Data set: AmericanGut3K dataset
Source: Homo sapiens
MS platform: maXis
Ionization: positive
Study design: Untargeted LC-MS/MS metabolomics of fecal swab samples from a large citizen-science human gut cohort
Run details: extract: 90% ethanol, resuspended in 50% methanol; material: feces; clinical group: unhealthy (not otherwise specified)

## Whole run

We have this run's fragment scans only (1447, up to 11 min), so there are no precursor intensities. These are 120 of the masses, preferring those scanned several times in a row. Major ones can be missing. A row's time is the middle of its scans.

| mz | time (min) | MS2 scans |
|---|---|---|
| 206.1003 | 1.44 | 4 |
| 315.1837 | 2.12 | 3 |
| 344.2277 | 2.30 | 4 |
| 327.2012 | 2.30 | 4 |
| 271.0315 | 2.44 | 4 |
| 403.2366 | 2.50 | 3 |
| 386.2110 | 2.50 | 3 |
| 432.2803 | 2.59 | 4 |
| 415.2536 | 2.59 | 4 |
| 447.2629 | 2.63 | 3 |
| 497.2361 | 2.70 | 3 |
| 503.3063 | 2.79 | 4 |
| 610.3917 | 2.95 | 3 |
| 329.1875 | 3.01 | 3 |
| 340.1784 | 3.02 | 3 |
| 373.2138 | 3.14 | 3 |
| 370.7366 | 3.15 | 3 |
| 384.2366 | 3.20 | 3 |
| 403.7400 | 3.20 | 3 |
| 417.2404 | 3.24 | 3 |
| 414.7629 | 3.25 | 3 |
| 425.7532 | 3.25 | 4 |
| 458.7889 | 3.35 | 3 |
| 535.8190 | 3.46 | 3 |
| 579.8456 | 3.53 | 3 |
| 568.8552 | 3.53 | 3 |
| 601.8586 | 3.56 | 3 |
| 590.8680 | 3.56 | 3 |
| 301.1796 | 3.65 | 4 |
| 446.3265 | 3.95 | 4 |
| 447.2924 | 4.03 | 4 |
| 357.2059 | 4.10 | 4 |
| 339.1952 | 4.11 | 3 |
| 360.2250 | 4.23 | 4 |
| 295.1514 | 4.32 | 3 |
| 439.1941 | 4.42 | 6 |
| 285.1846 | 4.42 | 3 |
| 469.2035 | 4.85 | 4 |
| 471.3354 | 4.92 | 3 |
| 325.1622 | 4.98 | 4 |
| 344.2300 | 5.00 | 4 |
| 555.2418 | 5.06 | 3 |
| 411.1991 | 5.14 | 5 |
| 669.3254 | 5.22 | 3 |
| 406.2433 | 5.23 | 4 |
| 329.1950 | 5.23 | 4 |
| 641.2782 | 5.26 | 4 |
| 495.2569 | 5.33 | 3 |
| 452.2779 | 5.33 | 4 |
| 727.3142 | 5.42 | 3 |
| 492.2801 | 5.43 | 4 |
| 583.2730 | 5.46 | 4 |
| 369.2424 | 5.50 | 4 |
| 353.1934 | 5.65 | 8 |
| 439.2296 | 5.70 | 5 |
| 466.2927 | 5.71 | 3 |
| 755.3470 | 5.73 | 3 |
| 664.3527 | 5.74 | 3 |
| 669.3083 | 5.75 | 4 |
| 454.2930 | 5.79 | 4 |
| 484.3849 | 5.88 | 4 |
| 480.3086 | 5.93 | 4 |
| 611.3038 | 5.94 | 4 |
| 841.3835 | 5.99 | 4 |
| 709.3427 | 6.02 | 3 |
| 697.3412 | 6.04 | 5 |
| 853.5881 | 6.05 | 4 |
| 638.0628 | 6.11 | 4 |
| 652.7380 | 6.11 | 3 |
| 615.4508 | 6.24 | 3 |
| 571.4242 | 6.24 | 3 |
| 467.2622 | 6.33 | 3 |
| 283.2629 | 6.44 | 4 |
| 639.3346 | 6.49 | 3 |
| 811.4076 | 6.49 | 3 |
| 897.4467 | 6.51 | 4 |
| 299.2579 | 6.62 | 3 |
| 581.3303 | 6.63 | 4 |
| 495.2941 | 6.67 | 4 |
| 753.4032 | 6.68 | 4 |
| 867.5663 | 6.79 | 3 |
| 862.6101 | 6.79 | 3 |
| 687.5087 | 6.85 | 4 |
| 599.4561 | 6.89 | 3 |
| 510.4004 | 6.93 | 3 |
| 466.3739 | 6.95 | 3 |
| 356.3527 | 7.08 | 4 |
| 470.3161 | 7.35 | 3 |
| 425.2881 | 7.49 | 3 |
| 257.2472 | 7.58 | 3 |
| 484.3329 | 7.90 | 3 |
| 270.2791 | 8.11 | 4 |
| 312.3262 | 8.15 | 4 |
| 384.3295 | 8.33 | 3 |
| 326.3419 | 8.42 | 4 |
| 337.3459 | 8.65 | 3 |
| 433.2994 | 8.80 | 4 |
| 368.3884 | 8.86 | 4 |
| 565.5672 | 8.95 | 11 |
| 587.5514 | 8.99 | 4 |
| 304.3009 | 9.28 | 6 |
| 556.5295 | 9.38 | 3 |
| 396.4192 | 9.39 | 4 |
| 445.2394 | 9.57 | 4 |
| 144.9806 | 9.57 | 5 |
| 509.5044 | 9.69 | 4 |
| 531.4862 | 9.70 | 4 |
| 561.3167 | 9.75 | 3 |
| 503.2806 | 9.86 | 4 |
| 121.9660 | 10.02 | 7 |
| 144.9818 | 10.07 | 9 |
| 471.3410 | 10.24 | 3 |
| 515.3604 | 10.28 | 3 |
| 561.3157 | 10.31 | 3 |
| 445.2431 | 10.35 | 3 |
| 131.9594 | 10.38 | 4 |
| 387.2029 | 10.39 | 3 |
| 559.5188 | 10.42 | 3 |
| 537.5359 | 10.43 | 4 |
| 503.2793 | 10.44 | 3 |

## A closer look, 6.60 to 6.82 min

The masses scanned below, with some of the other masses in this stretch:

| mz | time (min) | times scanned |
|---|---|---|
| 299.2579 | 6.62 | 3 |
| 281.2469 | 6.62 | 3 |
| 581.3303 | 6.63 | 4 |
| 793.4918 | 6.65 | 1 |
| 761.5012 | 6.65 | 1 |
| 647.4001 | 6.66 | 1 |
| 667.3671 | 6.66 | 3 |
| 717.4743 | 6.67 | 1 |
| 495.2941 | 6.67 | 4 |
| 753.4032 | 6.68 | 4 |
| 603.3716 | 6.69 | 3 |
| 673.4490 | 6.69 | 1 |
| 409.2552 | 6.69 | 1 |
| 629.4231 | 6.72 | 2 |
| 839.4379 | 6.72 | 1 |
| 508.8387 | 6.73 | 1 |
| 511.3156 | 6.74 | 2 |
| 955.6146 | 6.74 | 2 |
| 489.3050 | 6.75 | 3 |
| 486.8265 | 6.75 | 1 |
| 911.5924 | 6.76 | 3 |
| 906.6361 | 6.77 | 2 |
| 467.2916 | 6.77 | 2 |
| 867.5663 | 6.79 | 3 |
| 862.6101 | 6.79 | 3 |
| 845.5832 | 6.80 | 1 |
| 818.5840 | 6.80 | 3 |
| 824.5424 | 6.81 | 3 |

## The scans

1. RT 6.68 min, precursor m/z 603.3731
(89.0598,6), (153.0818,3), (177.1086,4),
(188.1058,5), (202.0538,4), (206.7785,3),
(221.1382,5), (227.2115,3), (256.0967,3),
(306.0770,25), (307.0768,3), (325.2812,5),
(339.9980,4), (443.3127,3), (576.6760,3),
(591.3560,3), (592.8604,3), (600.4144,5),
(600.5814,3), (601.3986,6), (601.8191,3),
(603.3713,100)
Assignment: Ion formula probably C29H56NaO11+. Another ion of the same compound would help confirm this.

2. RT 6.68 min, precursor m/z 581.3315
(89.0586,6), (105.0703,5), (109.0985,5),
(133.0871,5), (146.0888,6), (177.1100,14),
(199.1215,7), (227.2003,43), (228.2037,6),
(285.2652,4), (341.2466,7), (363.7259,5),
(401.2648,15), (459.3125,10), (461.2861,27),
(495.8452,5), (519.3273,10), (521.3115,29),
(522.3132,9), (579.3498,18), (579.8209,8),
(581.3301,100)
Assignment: Ion formula probably C31H49O10+. A better scan would help confirm this. Confidence 0.74.
Peak formulas, by exact mass: 89.0586 = C4H9O2+; 105.0703 = C8H9+; 227.2003 = C14H27O2+; 341.2466 = C23H33O2+; 459.3125 = C28H43O5+; 461.2861 = C27H41O6+; 519.3273 = C30H47O7+ (CH2O3 lost); 521.3115 = C29H45O8+ (C2H4O2 lost); 581.3301 = C31H49O10+ precursor

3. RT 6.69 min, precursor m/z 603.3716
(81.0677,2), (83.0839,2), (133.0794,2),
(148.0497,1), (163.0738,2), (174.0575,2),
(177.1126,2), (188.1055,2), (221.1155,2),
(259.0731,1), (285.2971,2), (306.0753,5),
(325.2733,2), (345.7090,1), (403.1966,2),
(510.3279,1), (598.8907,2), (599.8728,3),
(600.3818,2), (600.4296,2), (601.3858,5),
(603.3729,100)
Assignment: Ion formula probably C29H56NaO11+. Another ion of the same compound would help confirm this.

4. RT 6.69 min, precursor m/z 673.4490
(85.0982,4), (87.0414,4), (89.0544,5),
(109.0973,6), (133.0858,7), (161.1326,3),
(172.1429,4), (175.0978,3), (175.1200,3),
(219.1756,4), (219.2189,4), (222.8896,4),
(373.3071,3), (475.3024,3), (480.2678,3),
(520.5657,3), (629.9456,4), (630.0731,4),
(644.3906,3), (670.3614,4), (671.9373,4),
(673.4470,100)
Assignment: Ion formula probably C36H65O11+. A better scan would help confirm this.

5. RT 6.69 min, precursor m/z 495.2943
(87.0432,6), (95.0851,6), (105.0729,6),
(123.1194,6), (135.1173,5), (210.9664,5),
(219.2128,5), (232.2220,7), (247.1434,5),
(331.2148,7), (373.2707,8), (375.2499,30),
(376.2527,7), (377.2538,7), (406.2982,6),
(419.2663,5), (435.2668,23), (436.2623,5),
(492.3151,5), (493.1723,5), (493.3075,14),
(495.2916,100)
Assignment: Ion formula probably C25H44NaO8+. A better scan would help confirm this.

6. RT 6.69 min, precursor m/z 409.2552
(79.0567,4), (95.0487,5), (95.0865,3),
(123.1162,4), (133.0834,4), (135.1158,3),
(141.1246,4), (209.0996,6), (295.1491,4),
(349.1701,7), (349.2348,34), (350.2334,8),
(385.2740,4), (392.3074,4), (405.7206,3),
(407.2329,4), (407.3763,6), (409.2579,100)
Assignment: Ion formula probably C21H38NaO6+.

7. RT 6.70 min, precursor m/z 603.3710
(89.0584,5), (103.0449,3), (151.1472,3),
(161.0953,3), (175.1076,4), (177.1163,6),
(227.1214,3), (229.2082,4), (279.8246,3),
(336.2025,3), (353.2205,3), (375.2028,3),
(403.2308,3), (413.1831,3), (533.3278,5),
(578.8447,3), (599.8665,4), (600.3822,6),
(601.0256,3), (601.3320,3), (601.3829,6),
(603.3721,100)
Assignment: Ion formula probably C29H56NaO11+. Another ion of the same compound would help confirm this.

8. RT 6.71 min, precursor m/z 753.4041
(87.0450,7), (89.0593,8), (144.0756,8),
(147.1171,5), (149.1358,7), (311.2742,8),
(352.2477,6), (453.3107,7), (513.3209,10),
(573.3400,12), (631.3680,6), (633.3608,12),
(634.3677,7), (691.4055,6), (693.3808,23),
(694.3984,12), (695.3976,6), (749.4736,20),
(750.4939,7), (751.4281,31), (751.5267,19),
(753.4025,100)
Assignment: Neutral losses: C2H4O2 to 693.3808, C6H12O6 to 573.3400. By mass alone: 147.1171 C11H15+, 144.0756 C5H10N3O2+, 89.0593 C4H9O2+. Commonly read as 89.0593 (polyethylene glycol unit), though other structures fit. Formula: undetermined. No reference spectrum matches.

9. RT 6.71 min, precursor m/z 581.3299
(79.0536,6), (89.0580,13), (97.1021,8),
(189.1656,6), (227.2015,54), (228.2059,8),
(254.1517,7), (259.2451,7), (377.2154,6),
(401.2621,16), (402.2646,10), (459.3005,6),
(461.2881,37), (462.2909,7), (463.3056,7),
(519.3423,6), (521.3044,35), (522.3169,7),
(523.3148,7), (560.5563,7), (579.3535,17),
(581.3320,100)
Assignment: Ion formula probably C31H49O10+. A better scan would help confirm this.

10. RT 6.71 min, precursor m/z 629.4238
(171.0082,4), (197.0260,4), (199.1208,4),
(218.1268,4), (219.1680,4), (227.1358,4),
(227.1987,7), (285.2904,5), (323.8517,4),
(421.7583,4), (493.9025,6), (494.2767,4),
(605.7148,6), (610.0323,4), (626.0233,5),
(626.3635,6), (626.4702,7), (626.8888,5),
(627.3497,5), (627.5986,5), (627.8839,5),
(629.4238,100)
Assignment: Ion formula probably C34H61O10+. A better scan would help confirm this.

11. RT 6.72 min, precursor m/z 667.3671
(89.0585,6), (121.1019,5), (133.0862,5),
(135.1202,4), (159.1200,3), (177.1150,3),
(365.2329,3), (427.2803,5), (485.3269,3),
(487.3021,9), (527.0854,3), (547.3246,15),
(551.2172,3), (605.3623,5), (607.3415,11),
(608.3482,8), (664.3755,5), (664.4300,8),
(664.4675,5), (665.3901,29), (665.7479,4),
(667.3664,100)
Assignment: Neutral losses: C6H12O6 to 487.3021. By mass alone: 133.0862 C6H13O3+, 121.1019 C9H13+, 89.0585 C4H9O2+. Commonly read as 133.0862 (polyethylene glycol unit), 89.0585 (polyethylene glycol unit), though other structures fit. Formula: undetermined. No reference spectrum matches.

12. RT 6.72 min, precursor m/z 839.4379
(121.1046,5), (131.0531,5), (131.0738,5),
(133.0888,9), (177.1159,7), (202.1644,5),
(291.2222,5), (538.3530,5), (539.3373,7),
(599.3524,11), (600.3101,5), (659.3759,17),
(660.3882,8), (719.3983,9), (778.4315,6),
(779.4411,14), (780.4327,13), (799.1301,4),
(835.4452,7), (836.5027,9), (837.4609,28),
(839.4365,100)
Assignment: Ion formula probably C41H68NaO16+. A better scan would help confirm this.

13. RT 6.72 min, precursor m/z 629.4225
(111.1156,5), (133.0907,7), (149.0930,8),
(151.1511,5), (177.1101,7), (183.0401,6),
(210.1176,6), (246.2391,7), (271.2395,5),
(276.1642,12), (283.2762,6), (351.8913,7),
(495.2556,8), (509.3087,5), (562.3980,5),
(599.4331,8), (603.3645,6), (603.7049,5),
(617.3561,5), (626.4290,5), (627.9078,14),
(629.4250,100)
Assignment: Ion formula probably C34H61O10+. A better scan would help confirm this.

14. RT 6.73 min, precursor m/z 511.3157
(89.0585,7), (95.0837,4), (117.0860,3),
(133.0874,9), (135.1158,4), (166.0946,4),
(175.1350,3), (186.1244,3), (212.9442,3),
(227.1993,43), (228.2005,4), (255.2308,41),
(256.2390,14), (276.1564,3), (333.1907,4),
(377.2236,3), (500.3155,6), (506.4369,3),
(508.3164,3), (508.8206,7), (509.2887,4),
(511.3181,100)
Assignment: By mass alone: 135.1158 C10H15+, 89.0585 C4H9O2+. Commonly read as 89.0585 (polyethylene glycol unit), though other structures fit. Formula: undetermined. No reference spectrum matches.

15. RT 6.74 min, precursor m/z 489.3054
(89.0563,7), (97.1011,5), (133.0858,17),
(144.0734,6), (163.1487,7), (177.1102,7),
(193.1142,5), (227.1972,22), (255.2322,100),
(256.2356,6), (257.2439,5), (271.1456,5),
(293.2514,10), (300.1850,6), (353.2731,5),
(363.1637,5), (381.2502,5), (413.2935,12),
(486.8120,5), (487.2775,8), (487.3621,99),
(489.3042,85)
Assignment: Ion formula probably C25H45O9+. This spectrum alone may not be enough to confirm it.

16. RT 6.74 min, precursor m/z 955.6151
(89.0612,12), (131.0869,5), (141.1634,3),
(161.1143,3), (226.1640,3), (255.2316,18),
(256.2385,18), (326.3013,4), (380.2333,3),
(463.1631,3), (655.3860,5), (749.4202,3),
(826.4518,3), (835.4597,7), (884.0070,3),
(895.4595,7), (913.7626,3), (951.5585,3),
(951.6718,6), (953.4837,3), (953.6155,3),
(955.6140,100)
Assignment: Ion formula C46H92NaO18+; adduct and structure open. Another ion of the same compound would help confirm this.

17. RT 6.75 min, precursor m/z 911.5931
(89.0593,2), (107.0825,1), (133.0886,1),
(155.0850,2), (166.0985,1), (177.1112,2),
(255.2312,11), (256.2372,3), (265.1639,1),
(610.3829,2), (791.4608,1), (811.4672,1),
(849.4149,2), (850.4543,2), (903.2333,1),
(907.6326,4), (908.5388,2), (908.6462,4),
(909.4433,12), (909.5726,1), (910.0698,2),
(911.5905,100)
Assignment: Ion formula C44H88NaO17+; adduct and structure open. Another ion of the same compound would help confirm this.

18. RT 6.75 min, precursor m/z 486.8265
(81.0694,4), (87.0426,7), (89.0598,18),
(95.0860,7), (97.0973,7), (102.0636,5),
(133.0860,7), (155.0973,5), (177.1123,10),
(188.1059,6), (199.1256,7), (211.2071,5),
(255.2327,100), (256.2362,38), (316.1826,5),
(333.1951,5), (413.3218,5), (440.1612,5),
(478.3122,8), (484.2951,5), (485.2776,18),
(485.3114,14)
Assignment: By mass alone: 133.0860 C6H13O3+, 95.0860 C7H11+, 89.0598 C4H9O2+. Commonly read as 89.0598 (polyethylene glycol unit), though other structures fit. Formula: undetermined. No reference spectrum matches.

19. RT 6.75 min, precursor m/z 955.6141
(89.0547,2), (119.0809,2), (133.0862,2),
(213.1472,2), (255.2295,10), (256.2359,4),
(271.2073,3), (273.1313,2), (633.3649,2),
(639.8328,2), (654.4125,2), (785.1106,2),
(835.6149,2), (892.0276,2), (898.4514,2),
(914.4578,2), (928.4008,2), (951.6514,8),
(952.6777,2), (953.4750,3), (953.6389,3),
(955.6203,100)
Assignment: Ion formula C46H92NaO18+; adduct and structure open. Another ion of the same compound would help confirm this.

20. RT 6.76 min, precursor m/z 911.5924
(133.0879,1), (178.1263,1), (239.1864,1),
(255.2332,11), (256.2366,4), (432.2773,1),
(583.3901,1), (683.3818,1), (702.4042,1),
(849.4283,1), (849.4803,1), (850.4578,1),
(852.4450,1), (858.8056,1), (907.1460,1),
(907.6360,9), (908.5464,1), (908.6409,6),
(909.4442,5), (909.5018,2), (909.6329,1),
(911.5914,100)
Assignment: Ion formula C44H88NaO17+; adduct and structure open. Another ion of the same compound would help confirm this.

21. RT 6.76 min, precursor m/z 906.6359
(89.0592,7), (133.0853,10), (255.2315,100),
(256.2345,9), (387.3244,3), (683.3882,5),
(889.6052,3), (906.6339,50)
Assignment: Likely CCCCCCCCCCCCCC(=O)OCCOCCOCCOCCOCCOCCOCCOCCOCCOCCOCCOCCOCCOCCOCCO or a close isomer (C44H88O17, [M+NH4]+). Confidence 0.75.
Peak formulas, by exact mass: 89.0592 = C4H9O2+; 133.0853 = C6H13O3+; 255.2315 = C16H31O2+; 906.6339 = C44H92NO17+ precursor

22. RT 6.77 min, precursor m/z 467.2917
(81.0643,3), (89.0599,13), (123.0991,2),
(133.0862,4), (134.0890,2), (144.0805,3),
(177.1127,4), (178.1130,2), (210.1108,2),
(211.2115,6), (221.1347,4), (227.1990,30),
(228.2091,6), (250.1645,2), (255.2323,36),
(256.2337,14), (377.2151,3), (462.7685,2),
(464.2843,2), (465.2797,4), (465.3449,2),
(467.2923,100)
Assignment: Tentatively Menaquinone-4, CC(C)=CCCC(C)=CCCC(C)=CCCC(C)=CCC1=C(C)C(=O)c2ccccc2C1=O (C31H40O2, [M+Na]+). A better scan would help confirm this. Confidence 0.53.
Peak formulas, by exact mass: 227.1990 = C14H27O2+; 255.2323 = C16H31O2+; 467.2923 = C31H40NaO2+ precursor
Candidates for C31H40O2 [M+Na]+, with the chance of each: 53% Menaquinone-4, CC(C)=CCCC(C)=CCCC(C)=CCCC(C)=CCC1=C(C)C(=O)c2ccccc2C1=O; 47% something else

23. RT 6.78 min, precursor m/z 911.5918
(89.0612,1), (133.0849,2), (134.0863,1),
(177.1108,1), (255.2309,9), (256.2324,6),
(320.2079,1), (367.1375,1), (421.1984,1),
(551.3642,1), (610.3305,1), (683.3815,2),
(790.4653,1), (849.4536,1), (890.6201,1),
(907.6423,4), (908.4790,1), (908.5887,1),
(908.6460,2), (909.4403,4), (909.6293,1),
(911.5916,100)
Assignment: Appears at about the same time as scan 21, and together they fit one molecule, C44H88O17, as [M+NH4]+ there and [M+Na]+ here. Likely CCCCCCCCCCCCCC(=O)OCCOCCOCCOCCOCCOCCOCCOCCOCCOCCOCCOCCOCCOCCOCCO or a close isomer (C44H88O17, [M+Na]+).

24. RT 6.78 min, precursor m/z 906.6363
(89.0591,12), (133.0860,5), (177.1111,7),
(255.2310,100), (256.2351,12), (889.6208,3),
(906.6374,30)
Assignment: Likely CCCCCCCCCCCCCC(=O)OCCOCCOCCOCCOCCOCCOCCOCCOCCOCCOCCOCCOCCOCCOCCO or a close isomer (C44H88O17, [M+NH4]+). Confidence 0.76.
Peak formulas, by exact mass: 89.0591 = C4H9O2+; 133.0860 = C6H13O3+; 177.1111 = C8H17O4+; 255.2310 = C16H31O2+; 906.6374 = C44H92NO17+ precursor

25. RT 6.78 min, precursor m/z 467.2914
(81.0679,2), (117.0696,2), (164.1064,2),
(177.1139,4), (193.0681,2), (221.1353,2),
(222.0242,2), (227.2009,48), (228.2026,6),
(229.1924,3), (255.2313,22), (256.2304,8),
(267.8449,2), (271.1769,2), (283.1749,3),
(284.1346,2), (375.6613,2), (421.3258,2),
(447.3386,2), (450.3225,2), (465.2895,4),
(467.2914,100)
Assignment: Tentatively Menaquinone-4, CC(C)=CCCC(C)=CCCC(C)=CCCC(C)=CCC1=C(C)C(=O)c2ccccc2C1=O (C31H40O2, [M+Na]+). A better scan would help confirm this. Confidence 0.53.
Peak formulas, by exact mass: 227.2009 = C14H27O2+; 255.2313 = C16H31O2+; 467.2914 = C31H40NaO2+ precursor
Candidates for C31H40O2 [M+Na]+, with the chance of each: 53% Menaquinone-4, CC(C)=CCCC(C)=CCCC(C)=CCCC(C)=CCC1=C(C)C(=O)c2ccccc2C1=O; 47% something else

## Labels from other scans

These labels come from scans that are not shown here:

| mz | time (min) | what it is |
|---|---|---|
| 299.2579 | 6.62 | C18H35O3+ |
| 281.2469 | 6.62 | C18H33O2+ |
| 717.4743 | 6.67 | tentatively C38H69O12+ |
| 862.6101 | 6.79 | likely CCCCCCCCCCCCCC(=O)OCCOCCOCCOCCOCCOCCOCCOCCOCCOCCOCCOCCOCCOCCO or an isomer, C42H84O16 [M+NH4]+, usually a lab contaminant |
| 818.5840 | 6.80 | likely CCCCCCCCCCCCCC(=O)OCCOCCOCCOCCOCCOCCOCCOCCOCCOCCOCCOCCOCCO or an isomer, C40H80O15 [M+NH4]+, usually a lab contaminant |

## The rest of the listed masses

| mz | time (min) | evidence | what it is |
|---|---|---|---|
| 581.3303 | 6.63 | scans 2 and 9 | tentatively C31H49O10+ |
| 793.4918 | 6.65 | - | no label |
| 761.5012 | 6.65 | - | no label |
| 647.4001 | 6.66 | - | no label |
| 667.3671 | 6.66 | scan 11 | no label |
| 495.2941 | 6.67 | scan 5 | tentatively C25H44NaO8+ |
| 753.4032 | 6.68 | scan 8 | no label |
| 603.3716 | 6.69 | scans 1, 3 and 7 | tentatively C29H56NaO11+ |
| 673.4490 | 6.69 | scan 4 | tentatively C36H65O11+ |
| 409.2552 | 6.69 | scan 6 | tentatively C21H38NaO6+ |
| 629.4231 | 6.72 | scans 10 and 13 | tentatively C34H61O10+ |
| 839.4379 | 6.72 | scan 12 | tentatively C41H68NaO16+ |
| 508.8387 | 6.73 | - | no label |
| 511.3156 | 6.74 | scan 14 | no label |
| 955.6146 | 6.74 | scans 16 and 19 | probably C46H92NaO18+ |
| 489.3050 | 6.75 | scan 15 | tentatively C25H45O9+ |
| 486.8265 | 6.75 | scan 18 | no label |
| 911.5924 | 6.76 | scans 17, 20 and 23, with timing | probably [M+Na]+ of the molecule that gives 906.6361 (C44H88O17), usually a lab contaminant |
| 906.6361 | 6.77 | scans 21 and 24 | likely CCCCCCCCCCCCCC(=O)OCCOCCOCCOCCOCCOCCOCCOCCOCCOCCOCCOCCOCCOCCOCCO or an isomer, C44H88O17 [M+NH4]+, usually a lab contaminant |
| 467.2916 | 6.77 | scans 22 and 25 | tentatively Menaquinone-4, C31H40O2 [M+Na]+ |
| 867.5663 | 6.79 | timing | probably [M+Na]+ of the molecule that gives 862.6101 (C42H84O16), usually a lab contaminant |
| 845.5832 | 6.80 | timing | probably [M+H]+ of the molecule that gives 862.6101 (C42H84O16), usually a lab contaminant |
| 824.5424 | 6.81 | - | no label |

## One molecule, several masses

- At 6.77 min, 2 masses probably come from one molecule, likely CCCCCCCCCCCCCC(=O)OCCOCCOCCOCCOCCOCCOCCOCCOCCOCCOCCOCCOCCOCCOCCO or an isomer (C44H88O17), usually a lab contaminant: 906.6361 [M+NH4]+ and 911.5924 [M+Na]+.
- At 6.79 min, 3 masses probably come from one molecule, likely CCCCCCCCCCCCCC(=O)OCCOCCOCCOCCOCCOCCOCCOCCOCCOCCOCCOCCOCCOCCO or an isomer (C42H84O16), usually a lab contaminant: 862.6101 [M+NH4]+, 845.5832 [M+H]+ and 867.5663 [M+Na]+.